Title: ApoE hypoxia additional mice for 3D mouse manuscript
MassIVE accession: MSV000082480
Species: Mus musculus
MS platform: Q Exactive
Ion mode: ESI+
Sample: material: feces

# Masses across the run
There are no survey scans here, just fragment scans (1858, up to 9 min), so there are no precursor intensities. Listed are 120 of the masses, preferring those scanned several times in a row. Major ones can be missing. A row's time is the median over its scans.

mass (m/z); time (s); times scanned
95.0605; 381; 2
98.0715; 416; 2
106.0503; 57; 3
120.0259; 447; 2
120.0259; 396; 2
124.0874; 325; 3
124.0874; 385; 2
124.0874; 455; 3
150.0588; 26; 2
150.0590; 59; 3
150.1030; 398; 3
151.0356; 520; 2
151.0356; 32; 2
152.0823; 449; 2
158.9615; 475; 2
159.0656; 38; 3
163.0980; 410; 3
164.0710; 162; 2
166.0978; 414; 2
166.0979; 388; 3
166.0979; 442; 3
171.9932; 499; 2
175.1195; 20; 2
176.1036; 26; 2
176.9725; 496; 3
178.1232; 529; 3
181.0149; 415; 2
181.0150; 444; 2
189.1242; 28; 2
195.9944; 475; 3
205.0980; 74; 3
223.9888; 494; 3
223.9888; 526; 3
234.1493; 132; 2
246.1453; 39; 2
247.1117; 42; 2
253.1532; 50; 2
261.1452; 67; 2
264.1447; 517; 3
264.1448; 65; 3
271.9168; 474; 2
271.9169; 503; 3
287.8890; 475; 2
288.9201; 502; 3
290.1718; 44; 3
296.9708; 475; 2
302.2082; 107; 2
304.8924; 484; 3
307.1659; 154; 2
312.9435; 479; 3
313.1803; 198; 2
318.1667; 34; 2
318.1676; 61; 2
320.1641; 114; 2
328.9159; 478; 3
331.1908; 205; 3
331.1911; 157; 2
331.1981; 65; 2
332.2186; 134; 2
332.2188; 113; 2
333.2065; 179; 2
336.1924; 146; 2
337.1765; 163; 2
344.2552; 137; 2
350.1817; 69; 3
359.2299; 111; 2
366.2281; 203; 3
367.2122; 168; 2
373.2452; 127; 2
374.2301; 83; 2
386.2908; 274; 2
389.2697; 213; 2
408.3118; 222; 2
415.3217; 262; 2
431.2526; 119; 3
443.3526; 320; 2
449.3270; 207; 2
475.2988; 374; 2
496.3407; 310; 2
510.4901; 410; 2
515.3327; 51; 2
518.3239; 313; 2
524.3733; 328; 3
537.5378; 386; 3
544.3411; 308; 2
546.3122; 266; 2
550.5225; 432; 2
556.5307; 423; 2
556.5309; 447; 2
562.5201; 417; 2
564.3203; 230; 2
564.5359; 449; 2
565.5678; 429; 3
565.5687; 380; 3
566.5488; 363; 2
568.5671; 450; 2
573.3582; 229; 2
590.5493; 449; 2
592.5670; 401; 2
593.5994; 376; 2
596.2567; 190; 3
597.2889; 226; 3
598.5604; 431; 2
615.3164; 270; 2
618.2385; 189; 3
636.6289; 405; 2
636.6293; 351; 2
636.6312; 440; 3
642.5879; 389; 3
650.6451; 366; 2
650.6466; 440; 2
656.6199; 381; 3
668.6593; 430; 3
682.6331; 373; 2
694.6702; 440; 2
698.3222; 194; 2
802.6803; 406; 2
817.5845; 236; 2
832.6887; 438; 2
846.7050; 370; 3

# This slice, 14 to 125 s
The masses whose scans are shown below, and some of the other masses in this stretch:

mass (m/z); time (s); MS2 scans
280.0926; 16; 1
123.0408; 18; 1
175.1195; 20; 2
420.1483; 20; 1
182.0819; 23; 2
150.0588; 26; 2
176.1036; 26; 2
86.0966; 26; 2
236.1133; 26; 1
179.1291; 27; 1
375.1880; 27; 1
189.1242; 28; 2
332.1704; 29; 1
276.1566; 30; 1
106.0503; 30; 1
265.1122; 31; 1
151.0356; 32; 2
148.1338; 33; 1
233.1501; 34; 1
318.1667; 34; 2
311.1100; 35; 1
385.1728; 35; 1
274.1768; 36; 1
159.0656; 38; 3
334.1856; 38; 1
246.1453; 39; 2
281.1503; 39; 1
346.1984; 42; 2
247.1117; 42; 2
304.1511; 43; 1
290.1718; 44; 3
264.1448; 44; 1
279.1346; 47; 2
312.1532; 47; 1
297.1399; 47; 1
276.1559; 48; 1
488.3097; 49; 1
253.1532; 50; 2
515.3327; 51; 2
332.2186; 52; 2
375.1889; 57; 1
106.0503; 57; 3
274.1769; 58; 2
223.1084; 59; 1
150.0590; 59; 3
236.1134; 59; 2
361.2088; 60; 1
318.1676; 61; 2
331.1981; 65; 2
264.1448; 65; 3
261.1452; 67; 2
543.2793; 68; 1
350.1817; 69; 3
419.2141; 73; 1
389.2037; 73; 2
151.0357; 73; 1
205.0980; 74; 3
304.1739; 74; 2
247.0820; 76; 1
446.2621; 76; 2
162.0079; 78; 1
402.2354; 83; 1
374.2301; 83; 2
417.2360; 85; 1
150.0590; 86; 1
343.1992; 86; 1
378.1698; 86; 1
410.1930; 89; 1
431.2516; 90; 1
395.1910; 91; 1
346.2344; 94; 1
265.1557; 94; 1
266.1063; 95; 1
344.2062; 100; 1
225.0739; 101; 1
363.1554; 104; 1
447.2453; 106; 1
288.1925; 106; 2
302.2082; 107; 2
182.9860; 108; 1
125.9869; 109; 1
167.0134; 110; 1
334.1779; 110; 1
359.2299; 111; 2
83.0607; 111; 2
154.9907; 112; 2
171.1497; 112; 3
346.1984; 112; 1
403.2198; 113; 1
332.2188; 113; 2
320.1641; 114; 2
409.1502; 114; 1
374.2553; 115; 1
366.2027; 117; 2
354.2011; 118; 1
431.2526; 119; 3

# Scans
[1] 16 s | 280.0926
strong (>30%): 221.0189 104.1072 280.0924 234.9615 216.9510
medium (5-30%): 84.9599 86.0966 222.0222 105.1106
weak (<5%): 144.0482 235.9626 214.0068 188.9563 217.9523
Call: Losses from the precursor: C3H9N to 221.0189. Fragments with one fitting formula: 86.0966 C5H12N+.

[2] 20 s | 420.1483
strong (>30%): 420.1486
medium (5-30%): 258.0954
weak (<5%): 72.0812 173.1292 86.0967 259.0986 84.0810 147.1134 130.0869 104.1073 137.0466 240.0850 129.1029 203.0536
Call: Ion C15H27NNaO11+, likely [M+Na]+ of C15H27NO11; structure open. A better scan would help confirm this.
Peaks: m/z 420.1486 precursor | m/z 258.0954 C9H17NNaO6+ (C6H10O5 lost) | m/z 240.0850 C9H15NNaO5+ (C6H12O6 lost) | m/z 203.0536 C6H12NaO6+ | m/z 130.0869 C6H12NO2+ | m/z 104.1073 C5H14NO+ | m/z 86.0967 C5H12N+ | m/z 84.0810 C5H10N+ | m/z 72.0812 C4H10N+
Ranked candidates for C15H27NO11 [M+Na]+: 11% COC1OC(CO)C(O)C(OC2OC(CO)C(O)C(O)C2O)C1NC(C)=O | 3% beta-Galp-(1->4)-GlcpNAc-OMe, COC1OC(CO)C(OC2OC(CO)C(O)C(O)C2O)C(O)C1NC(C)=O | 86% something else

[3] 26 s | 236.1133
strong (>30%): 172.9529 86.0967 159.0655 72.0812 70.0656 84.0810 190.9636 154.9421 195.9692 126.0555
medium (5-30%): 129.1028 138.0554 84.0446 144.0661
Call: Composition C9H18NO6+; not identified further.
Peaks: m/z 159.0655 C7H11O4+ (C2H7NO2 lost)

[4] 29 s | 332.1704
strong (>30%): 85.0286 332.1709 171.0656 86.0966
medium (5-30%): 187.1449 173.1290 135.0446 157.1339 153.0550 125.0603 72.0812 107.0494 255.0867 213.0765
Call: Tentatively the lipid CAR 8:2;O3 (C15H25NO7, [M+H]+).
Peaks: m/z 332.1709 precursor | m/z 255.0867 C12H15O6+ | m/z 213.0765 C10H13O5+ (C5H13NO2 lost) | m/z 171.0656 C8H11O4+ (C7H15NO3 lost) | m/z 153.0550 C8H9O3+ (C7H17NO4 lost) | m/z 135.0446 C8H7O2+ | m/z 125.0603 C7H9O2+ | m/z 107.0494 C7H7O+ | m/z 86.0966 C5H12N+ | m/z 85.0286 C4H5O2+ | m/z 72.0812 C4H10N+

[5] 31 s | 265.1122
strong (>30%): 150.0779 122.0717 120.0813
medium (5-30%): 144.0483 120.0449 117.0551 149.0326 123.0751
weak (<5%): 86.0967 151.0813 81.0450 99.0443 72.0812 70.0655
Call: Composition C12H17N4OS+; not identified further. Class: Diazines.
Peaks: m/z 144.0483 C6H10NOS+ (C6H7N3 lost) | m/z 122.0717 C6H8N3+ (C6H9NOS lost) | m/z 120.0813 C8H10N+ (C4H7N3OS lost) | m/z 120.0449 C7H6NO+ (C5H11N3S lost) | m/z 86.0967 C5H12N+ (C7H5N3OS lost)

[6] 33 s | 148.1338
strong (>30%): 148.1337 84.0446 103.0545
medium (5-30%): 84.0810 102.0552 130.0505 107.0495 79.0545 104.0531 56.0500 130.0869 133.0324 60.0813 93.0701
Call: Tentative composition C7H18NO2+. This spectrum alone may not be enough to confirm it. Much of the strong signal is not assigned to this ion.

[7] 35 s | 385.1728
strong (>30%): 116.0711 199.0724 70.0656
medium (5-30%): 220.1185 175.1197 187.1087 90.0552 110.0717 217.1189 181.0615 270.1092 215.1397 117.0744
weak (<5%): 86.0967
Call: Ion C16H25N4O7+, likely [M+H]+ of C16H24N4O7; structure open.
Peaks: m/z 270.1092 C11H16N3O5+ (C5H9NO2 lost) | m/z 220.1185 C9H18NO5+ (C7H7N3O2 lost) | m/z 217.1189 C9H17N2O4+ (C7H8N2O3 lost) | m/z 215.1397 C10H19N2O3+ (C6H6N2O4 lost) | m/z 199.0724 C8H11N2O4+ (C8H14N2O3 lost) | m/z 187.1087 C8H15N2O3+ (C8H10N2O4 lost) | m/z 181.0615 C8H9N2O3+ | m/z 175.1197 C6H15N4O2+ | m/z 116.0711 C5H10NO2+ | m/z 110.0717 C5H8N3+ | m/z 90.0552 C3H8NO2+ | m/z 86.0967 C5H12N+ | m/z 70.0656 C4H8N+

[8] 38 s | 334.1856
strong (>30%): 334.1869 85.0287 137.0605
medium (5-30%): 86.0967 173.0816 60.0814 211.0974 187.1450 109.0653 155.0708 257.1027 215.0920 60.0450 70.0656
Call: Probably CAR 8:1;O3, C15H27NO7, as [M+H]+.
Peaks: m/z 334.1869 precursor | m/z 257.1027 C12H17O6+ | m/z 215.0920 C10H15O5+ (C5H13NO2 lost) | m/z 173.0816 C8H13O4+ (C7H15NO3 lost) | m/z 155.0708 C8H11O3+ (C7H17NO4 lost) | m/z 137.0605 C8H9O2+ | m/z 109.0653 C7H9O+ | m/z 86.0967 C5H12N+ | m/z 85.0287 C4H5O2+ | m/z 70.0656 C4H8N+ | m/z 60.0814 C3H10N+ | m/z 60.0450 C2H6NO+

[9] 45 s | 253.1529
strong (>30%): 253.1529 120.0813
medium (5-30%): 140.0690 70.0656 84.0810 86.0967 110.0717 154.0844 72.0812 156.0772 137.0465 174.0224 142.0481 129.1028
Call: Ion C11H22N2NaO3+, likely [M+Na]+ of C11H22N2O3; structure open. Class: Carboxylic acids and derivatives. A better scan would help confirm this.
Peaks: m/z 253.1529 precursor | m/z 154.0844 C6H13NNaO2+ (C5H9NO lost) | m/z 142.0481 C4H9NNaO3+ (C7H13N lost) | m/z 140.0690 C5H11NNaO2+ (C6H11NO lost) | m/z 129.1028 C6H13N2O+ (C5H9NaO2 lost) | m/z 120.0813 C8H10N+ | m/z 86.0967 C5H12N+ (C6H10NNaO3 lost) | m/z 84.0810 C5H10N+ (C6H12NNaO3 lost) | m/z 72.0812 C4H10N+ (C7H12NNaO3 lost) | m/z 70.0656 C4H8N+ (C7H14NNaO3 lost)

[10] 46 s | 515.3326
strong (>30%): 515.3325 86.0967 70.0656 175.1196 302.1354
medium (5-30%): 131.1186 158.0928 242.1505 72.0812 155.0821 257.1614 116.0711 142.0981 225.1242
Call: Ion C22H43N8O6+, likely [M+H]+ of C22H42N8O6; structure open.
Peaks: m/z 515.3325 precursor | m/z 302.1354 C12H20N3O6+ | m/z 257.1614 C11H21N4O3+ | m/z 242.1505 C11H20N3O3+ | m/z 225.1242 C11H17N2O3+ | m/z 175.1196 C6H15N4O2+ | m/z 158.0928 C6H12N3O2+ | m/z 155.0821 C7H11N2O2+ | m/z 142.0981 C6H12N3O+ | m/z 131.1186 C6H15N2O+ | m/z 116.0711 C5H10NO2+ | m/z 86.0967 C5H12N+ | m/z 72.0812 C4H10N+ | m/z 70.0656 C4H8N+

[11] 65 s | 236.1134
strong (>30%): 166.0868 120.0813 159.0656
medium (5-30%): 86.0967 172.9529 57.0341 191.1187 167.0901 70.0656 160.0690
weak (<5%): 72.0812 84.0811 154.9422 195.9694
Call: Composition C9H18NO6+; not identified further.
Peaks: m/z 159.0656 C7H11O4+ (C2H7NO2 lost) | m/z 57.0341 C3H5O+ (C6H13NO5 lost)

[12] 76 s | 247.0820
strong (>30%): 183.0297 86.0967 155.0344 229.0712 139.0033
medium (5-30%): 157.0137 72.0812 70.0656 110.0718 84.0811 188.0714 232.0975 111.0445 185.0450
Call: Losses from the precursor: H2O to 229.0712. Fragments with one fitting formula: 157.0137 C6H5O5+, 155.0344 C7H7O4+, 111.0445 C6H7O2+, 110.0718 C5H8N3+, 84.0811 C5H10N+, 72.0812 C4H10N+, 70.0656 C4H8N+.

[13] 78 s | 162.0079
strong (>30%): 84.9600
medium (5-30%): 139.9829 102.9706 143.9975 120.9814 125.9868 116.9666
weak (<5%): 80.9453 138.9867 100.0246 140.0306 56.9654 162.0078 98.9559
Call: Reads as inorganic or metal-containing ion.

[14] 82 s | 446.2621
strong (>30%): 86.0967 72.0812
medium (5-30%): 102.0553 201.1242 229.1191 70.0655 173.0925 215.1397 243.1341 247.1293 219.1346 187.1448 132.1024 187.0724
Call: Ion C19H36N5O7+, likely [M+H]+ of C19H35N5O7; structure open. A better scan would help confirm this.
Peaks: m/z 247.1293 C10H19N2O5+ (C9H17N3O2 lost) | m/z 243.1341 C11H19N2O4+ | m/z 229.1191 C10H17N2O4+ | m/z 219.1346 C9H19N2O4+ | m/z 215.1397 C10H19N2O3+ | m/z 201.1242 C9H17N2O3+ | m/z 187.1448 C9H19N2O2+ | m/z 187.0724 C7H11N2O4+ | m/z 173.0925 C7H13N2O3+ | m/z 132.1024 C6H14NO2+ | m/z 102.0553 C4H8NO2+ | m/z 86.0967 C5H12N+ | m/z 72.0812 C4H10N+ | m/z 70.0655 C4H8N+

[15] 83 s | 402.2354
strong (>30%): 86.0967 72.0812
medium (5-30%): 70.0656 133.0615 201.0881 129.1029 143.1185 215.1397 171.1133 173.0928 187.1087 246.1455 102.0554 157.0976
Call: Tentative formulas, best first: C17H32N5O6+ 0.38. Fragments with one fitting formula: 173.0928 C7H13N2O3+, 171.1133 C8H15N2O2+, 157.0976 C7H13N2O2+, 143.1185 C7H15N2O+, 129.1029 C6H13N2O+, 102.0554 C4H8NO2+, 86.0967 C5H12N+, 72.0812 C4H10N+, 70.0656 C4H8N+.

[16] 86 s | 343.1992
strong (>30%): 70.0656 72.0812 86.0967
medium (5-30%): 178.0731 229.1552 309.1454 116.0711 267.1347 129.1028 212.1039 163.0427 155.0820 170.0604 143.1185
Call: Ion C15H27N4O5+, likely [M+H]+ of C15H26N4O5; structure open.
Peaks: m/z 267.1347 C13H19N2O4+ (C2H8N2O lost) | m/z 229.1552 C11H21N2O3+ (C4H6N2O2 lost) | m/z 212.1039 C9H14N3O3+ (C6H13NO2 lost) | m/z 170.0604 C11H8NO+ | m/z 155.0820 C7H11N2O2+ (C8H16N2O3 lost) | m/z 143.1185 C7H15N2O+ | m/z 129.1028 C6H13N2O+ | m/z 116.0711 C5H10NO2+ | m/z 86.0967 C5H12N+ | m/z 72.0812 C4H10N+ | m/z 70.0656 C4H8N+

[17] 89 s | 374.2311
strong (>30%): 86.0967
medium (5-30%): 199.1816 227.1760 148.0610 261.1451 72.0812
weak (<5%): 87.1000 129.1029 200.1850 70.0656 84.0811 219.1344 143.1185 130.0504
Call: [M+H]+ of C17H31N3O6; a weak lead is Ile-Ile-Glu, CCC(C)C(N)C(=O)NC(C(=O)NC(CCC(=O)O)C(=O)O)C(C)CC or something close to it.
Peaks: m/z 261.1451 C11H21N2O5+ (C6H11NO lost) | m/z 227.1760 C12H23N2O2+ (C5H9NO4 lost) | m/z 199.1816 C11H23N2O+ (C6H9NO5 lost) | m/z 148.0610 C5H10NO4+ | m/z 129.1029 C6H13N2O+ | m/z 86.0967 C5H12N+ | m/z 72.0812 C4H10N+
Ranked candidates for C17H31N3O6 [M+H]+: 16% Ile-Ile-Glu, CCC(C)C(N)C(=O)NC(C(=O)NC(CCC(=O)O)C(=O)O)C(C)CC | 10% Leu-Leu-Glu, CC(C)CC(N)C(=O)NC(CC(C)C)C(=O)NC(CCC(=O)O)C(=O)O | 7% Ile-Leu-Glu, CCC(C)C(N)C(=O)NC(CC(C)C)C(=O)NC(CCC(=O)O)C(=O)O | 5% Leu-Ile-Glu, CCC(C)C(NC(=O)C(N)CC(C)C)C(=O)NC(CCC(=O)O)C(=O)O | 62% something else

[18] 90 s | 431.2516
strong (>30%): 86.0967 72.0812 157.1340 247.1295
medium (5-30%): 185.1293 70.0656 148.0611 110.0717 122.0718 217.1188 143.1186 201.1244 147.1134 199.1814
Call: Ion C19H35N4O7+, likely [M+H]+ of C19H34N4O7; structure open.
Peaks: m/z 247.1295 C10H19N2O5+ (C9H16N2O2 lost) | m/z 217.1188 C9H17N2O4+ | m/z 201.1244 C9H17N2O3+ | m/z 199.1814 C11H23N2O+ | m/z 185.1293 C9H17N2O2+ | m/z 157.1340 C8H17N2O+ | m/z 148.0611 C5H10NO4+ | m/z 147.1134 C6H15N2O2+ | m/z 143.1186 C7H15N2O+ | m/z 122.0718 C6H8N3+ | m/z 110.0717 C5H8N3+ | m/z 86.0967 C5H12N+ | m/z 72.0812 C4H10N+ | m/z 70.0656 C4H8N+

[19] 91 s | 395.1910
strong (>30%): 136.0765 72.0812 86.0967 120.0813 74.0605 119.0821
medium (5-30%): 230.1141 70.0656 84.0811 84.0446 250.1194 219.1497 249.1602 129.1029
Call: Fragments with one fitting formula: 136.0765 C8H10NO+, 129.1029 C6H13N2O+, 120.0813 C8H10N+, 119.0821 C4H11N2O2+, 86.0967 C5H12N+, 84.0811 C5H10N+, 84.0446 C4H6NO+, 74.0605 C3H8NO+, 72.0812 C4H10N+, 70.0656 C4H8N+.

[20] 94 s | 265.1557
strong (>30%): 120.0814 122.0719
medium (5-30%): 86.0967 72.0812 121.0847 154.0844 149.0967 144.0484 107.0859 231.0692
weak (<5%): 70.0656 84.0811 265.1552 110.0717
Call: [M+H]+ of C14H20N2O3; probably Phenylalanylvaline, CC(C)C(NC(=O)C(N)Cc1ccccc1)C(=O)O or a near isomer.
Peaks: m/z 265.1552 precursor | m/z 149.0967 C10H13O+ (C4H8N2O2 lost) | m/z 120.0814 C8H10N+ (C6H11NO3 lost) | m/z 107.0859 C8H11+ (C6H10N2O3 lost) | m/z 86.0967 C5H12N+ (C9H9NO3 lost) | m/z 84.0811 C5H10N+ (C9H11NO3 lost) | m/z 72.0812 C4H10N+ (C10H11NO3 lost) | m/z 70.0656 C4H8N+ (C10H13NO3 lost)

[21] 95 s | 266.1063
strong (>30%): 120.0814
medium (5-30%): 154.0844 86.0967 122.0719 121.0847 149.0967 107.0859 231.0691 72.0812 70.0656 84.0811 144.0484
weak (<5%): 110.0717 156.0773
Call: Losses from the precursor: H2O + NH3 to 231.0691. Fragments with one fitting formula: 149.0967 C10H13O+, 122.0719 C6H8N3+, 120.0814 C8H10N+, 107.0859 C8H11+, 86.0967 C5H12N+, 84.0811 C5H10N+, 72.0812 C4H10N+, 70.0656 C4H8N+.

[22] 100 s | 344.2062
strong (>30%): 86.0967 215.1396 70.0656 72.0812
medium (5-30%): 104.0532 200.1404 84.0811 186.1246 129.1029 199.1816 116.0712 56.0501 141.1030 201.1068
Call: Fragments with one fitting formula: 141.1030 C7H13N2O+, 129.1029 C6H13N2O+, 116.0712 C5H10NO2+, 86.0967 C5H12N+, 84.0811 C5H10N+, 72.0812 C4H10N+, 70.0656 C4H8N+, 56.0501 C3H6N+.

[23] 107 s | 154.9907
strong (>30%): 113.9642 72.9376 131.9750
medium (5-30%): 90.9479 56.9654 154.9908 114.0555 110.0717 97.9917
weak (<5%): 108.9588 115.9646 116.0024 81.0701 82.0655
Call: Reads as inorganic or metal-containing ion.

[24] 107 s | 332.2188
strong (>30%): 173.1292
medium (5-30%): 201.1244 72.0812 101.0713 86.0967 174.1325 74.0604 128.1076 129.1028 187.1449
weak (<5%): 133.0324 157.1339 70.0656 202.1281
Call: Ion C15H30N3O5+, likely [M+H]+ of C15H29N3O5; structure open.
Peaks: m/z 201.1244 C9H17N2O3+ (C6H13NO2 lost) | m/z 187.1449 C9H19N2O2+ (C6H11NO3 lost) | m/z 173.1292 C8H17N2O2+ (C7H13NO3 lost) | m/z 129.1028 C6H13N2O+ | m/z 128.1076 C7H14NO+ | m/z 101.0713 C4H9N2O+ | m/z 86.0967 C5H12N+ | m/z 74.0604 C3H8NO+ | m/z 72.0812 C4H10N+
Ranked candidates for C15H29N3O5 [M+H]+: 20% Thr-Val-Leu, CC(C)CC(NC(=O)C(NC(=O)C(N)C(C)O)C(C)C)C(=O)O | 14% Thr-Val-Ile, CCC(C)C(NC(=O)C(NC(=O)C(N)C(C)O)C(C)C)C(=O)O | 66% something else

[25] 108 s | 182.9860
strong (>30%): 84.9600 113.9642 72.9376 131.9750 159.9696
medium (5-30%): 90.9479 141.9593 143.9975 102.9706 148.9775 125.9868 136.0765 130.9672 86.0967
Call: Reads as inorganic or metal-containing ion.

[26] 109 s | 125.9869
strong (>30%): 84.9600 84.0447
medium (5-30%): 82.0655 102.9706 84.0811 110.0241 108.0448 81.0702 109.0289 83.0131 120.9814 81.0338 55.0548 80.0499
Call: Unassigned.

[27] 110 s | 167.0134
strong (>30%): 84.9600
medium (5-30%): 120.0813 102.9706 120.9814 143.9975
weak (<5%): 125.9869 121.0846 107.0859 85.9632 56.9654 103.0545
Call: Reads as calcium adduct ion (CaC5H7N2O2+).

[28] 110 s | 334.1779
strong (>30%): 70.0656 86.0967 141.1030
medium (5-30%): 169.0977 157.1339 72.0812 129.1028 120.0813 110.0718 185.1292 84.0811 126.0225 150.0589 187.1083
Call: Tentative composition C17H24N3O4+.
Peaks: m/z 187.1083 C8H15N2O3+ (C9H9NO lost) | m/z 185.1292 C9H17N2O2+ (C8H7NO2 lost) | m/z 169.0977 C8H13N2O2+ (C9H11NO2 lost) | m/z 157.1339 C8H17N2O+ (C9H7NO3 lost) | m/z 141.1030 C7H13N2O+ (C10H11NO3 lost) | m/z 129.1028 C6H13N2O+ | m/z 120.0813 C8H10N+ | m/z 110.0718 C5H8N3+ | m/z 86.0967 C5H12N+ | m/z 84.0811 C5H10N+ | m/z 72.0812 C4H10N+ | m/z 70.0656 C4H8N+

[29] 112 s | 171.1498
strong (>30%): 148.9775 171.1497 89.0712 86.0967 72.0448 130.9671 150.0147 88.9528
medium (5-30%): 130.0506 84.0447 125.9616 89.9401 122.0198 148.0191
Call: Tentative composition C9H19N2O+. A better scan would help confirm this. Much of the strong signal is not assigned to this ion.

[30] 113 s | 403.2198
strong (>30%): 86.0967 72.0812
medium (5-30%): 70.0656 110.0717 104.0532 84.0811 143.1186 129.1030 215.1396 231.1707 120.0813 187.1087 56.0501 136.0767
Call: Ion C17H31N4O7+, likely [M+H]+ of C17H30N4O7; structure open.
Peaks: m/z 231.1707 C11H23N2O3+ (C6H8N2O4 lost) | m/z 215.1396 C10H19N2O3+ (C7H12N2O4 lost) | m/z 187.1087 C8H15N2O3+ | m/z 143.1186 C7H15N2O+ | m/z 136.0767 C8H10NO+ | m/z 129.1030 C6H13N2O+ | m/z 120.0813 C8H10N+ | m/z 110.0717 C5H8N3+ | m/z 86.0967 C5H12N+ | m/z 84.0811 C5H10N+ | m/z 72.0812 C4H10N+ | m/z 70.0656 C4H8N+ | m/z 56.0501 C3H6N+

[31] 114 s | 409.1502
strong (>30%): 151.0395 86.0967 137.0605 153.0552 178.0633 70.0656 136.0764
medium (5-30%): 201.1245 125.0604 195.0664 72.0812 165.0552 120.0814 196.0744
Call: Fragments with one fitting formula: 153.0552 C8H9O3+, 137.0605 C8H9O2+, 136.0764 C8H10NO+, 125.0604 C7H9O2+, 120.0814 C8H10N+, 86.0967 C5H12N+, 72.0812 C4H10N+, 70.0656 C4H8N+.

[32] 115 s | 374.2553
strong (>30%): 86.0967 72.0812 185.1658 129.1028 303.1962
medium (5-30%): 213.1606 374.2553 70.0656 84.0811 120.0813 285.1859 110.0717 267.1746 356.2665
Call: Tentative formulas, best first: C20H32N5O2+ 0.17. Fragments with one fitting formula: 129.1028 C6H13N2O+, 120.0813 C8H10N+, 110.0717 C5H8N3+, 86.0967 C5H12N+, 84.0811 C5H10N+, 72.0812 C4H10N+, 70.0656 C4H8N+.

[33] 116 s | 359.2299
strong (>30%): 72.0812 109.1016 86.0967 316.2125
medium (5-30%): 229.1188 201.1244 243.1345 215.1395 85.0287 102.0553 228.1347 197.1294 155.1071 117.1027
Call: Ion C16H31N4O5+, likely [M+H]+ of C16H30N4O5; structure open.
Peaks: m/z 243.1345 C11H19N2O4+ (C5H12N2O lost) | m/z 229.1188 C10H17N2O4+ (C6H14N2O lost) | m/z 228.1347 C10H18N3O3+ (C6H13NO2 lost) | m/z 215.1395 C10H19N2O3+ (C6H12N2O2 lost) | m/z 201.1244 C9H17N2O3+ (C7H14N2O2 lost) | m/z 197.1294 C10H17N2O2+ (C6H14N2O3 lost) | m/z 155.1071 C9H15O2+ | m/z 117.1027 C5H13N2O+ | m/z 109.1016 C8H13+ | m/z 102.0553 C4H8NO2+ | m/z 86.0967 C5H12N+ | m/z 85.0287 C4H5O2+ | m/z 72.0812 C4H10N+
Ranked candidates for C16H30N4O5 [M+H]+: 15% Val-Gln-Leu, CC(C)CC(NC(=O)C(CCC(N)=O)NC(=O)C(N)C(C)C)C(=O)O | 3% CCCC(NC(=O)C(CCC(=O)O)NC(=O)C(N)C(C)CC)C(N)=O (in silico) | 82% something else

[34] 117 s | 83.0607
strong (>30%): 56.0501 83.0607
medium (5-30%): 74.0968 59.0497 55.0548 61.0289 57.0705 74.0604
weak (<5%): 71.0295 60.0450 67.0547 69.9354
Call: Tentatively Fomepizole, Cc1cn[nH]c1 (C4H6N2, [M+H]+). Class: Azoles.
Peaks: m/z 83.0607 precursor | m/z 56.0501 C3H6N+ (HCN lost)
Ranked candidates for C4H6N2 [M+H]+: 63% Fomepizole, Cc1cn[nH]c1 | 6% 4-methylimidazole, Cc1cnc[nH]1 | 31% something else

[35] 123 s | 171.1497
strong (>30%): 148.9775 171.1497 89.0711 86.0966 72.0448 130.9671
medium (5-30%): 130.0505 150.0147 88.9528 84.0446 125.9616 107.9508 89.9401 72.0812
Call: Tentative composition C9H19N2O+. A better scan would help confirm this. Much of the strong signal is not assigned to this ion.

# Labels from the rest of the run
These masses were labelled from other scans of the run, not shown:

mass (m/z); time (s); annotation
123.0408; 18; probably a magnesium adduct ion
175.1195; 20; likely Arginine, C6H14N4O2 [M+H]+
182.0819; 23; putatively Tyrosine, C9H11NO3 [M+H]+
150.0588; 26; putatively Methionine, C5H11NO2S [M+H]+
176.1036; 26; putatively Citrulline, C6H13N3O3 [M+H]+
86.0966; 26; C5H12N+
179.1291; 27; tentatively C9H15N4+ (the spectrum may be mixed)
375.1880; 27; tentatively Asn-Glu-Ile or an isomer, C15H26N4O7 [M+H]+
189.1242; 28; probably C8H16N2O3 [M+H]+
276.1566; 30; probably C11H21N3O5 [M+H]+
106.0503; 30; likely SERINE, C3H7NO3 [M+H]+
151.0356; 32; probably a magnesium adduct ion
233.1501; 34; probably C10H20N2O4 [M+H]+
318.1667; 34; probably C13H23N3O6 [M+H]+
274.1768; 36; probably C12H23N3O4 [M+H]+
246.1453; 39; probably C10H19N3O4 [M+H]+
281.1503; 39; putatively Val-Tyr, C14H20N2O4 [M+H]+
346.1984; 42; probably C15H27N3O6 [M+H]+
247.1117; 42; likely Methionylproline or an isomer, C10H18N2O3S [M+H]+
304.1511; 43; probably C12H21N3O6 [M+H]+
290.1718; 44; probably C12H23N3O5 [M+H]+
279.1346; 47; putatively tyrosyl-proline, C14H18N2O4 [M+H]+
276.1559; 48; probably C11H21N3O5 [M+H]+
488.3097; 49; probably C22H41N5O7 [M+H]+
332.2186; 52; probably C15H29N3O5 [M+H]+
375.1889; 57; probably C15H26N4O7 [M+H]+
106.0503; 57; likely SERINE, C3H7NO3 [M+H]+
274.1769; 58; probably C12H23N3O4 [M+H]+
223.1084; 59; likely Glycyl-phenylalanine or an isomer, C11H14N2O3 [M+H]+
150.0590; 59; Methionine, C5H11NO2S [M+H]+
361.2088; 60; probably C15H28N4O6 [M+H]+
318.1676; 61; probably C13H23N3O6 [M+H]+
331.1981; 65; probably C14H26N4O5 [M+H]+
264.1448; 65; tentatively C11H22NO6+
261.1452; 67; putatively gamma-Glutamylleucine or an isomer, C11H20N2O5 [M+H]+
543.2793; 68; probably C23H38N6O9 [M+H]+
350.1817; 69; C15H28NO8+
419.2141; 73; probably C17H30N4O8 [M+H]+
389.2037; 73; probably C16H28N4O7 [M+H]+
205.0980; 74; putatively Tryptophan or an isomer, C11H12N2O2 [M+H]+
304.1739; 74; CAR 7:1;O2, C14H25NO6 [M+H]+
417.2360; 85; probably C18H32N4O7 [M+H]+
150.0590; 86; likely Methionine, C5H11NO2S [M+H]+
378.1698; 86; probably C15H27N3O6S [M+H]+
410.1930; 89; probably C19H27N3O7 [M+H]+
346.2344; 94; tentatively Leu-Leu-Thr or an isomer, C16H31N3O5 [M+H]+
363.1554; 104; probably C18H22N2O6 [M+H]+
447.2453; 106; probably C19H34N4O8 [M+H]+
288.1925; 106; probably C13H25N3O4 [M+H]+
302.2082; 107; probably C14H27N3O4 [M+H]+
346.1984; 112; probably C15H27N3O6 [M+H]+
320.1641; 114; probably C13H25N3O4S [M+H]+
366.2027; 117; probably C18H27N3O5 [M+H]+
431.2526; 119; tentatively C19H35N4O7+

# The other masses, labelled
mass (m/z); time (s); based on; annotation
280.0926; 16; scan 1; not assigned
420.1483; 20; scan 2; probably C15H27NO11 [M+Na]+
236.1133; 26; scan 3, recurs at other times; C9H18NO6+ (perhaps background, or a peak's tail)
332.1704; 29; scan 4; tentatively CAR 8:2;O3, C15H25NO7 [M+H]+
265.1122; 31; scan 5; C12H17N4OS+
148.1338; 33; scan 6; tentatively C7H18NO2+ (the spectrum may be mixed)
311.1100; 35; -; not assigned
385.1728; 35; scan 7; probably C16H24N4O7 [M+H]+
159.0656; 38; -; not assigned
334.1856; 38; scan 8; likely CAR 8:1;O3, C15H27NO7 [M+H]+
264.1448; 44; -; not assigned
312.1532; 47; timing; probably [M+Na]+ of the molecule that gives 290.1718 (C12H23N3O5)
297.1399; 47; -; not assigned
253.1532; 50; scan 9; probably C11H22N2O3 [M+Na]+
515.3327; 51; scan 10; probably C22H42N8O6 [M+H]+
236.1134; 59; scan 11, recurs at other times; C9H18NO6+ (perhaps background, or a peak's tail)
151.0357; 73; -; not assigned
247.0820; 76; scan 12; not assigned
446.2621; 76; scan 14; probably C19H35N5O7 [M+H]+
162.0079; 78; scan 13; probably an inorganic or metal-containing ion
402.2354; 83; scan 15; not assigned
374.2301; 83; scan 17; tentatively Ile-Ile-Glu or an isomer, C17H31N3O6 [M+H]+
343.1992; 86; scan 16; probably C15H26N4O5 [M+H]+
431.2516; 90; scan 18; probably C19H34N4O7 [M+H]+
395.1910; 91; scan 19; not assigned
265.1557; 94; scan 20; likely Phenylalanylvaline or an isomer, C14H20N2O3 [M+H]+
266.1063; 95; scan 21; not assigned
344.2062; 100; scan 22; not assigned
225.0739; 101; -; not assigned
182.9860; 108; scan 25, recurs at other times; probably an inorganic or metal-containing ion (perhaps background, or a peak's tail)
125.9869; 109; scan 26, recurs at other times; not assigned (perhaps background, or a peak's tail)
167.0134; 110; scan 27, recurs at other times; probably a calcium adduct ion (perhaps background, or a peak's tail)
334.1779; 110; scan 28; tentatively C17H24N3O4+
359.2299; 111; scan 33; probably C16H30N4O5 [M+H]+
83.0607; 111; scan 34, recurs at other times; tentatively Fomepizole, C4H6N2 [M+H]+ (perhaps background, or a peak's tail)
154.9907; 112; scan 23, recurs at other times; probably an inorganic or metal-containing ion (perhaps background, or a peak's tail)
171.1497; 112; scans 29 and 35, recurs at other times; tentatively C9H19N2O+ (the spectrum may be mixed) (perhaps background, or a peak's tail)
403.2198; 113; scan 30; probably C17H30N4O7 [M+H]+
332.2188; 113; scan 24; probably C15H29N3O5 [M+H]+
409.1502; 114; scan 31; not assigned
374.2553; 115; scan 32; not assigned
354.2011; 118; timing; probably [M+Na]+ of the molecule that gives 332.2188 (C15H29N3O5)

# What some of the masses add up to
- At 44 s, 2 masses probably come from one molecule, C12H23N3O5: 290.1718 [M+H]+ and 312.1532 [M+Na]+.
- At 113 s, 2 masses probably come from one molecule, C15H29N3O5: 332.2188 [M+H]+ and 354.2011 [M+Na]+.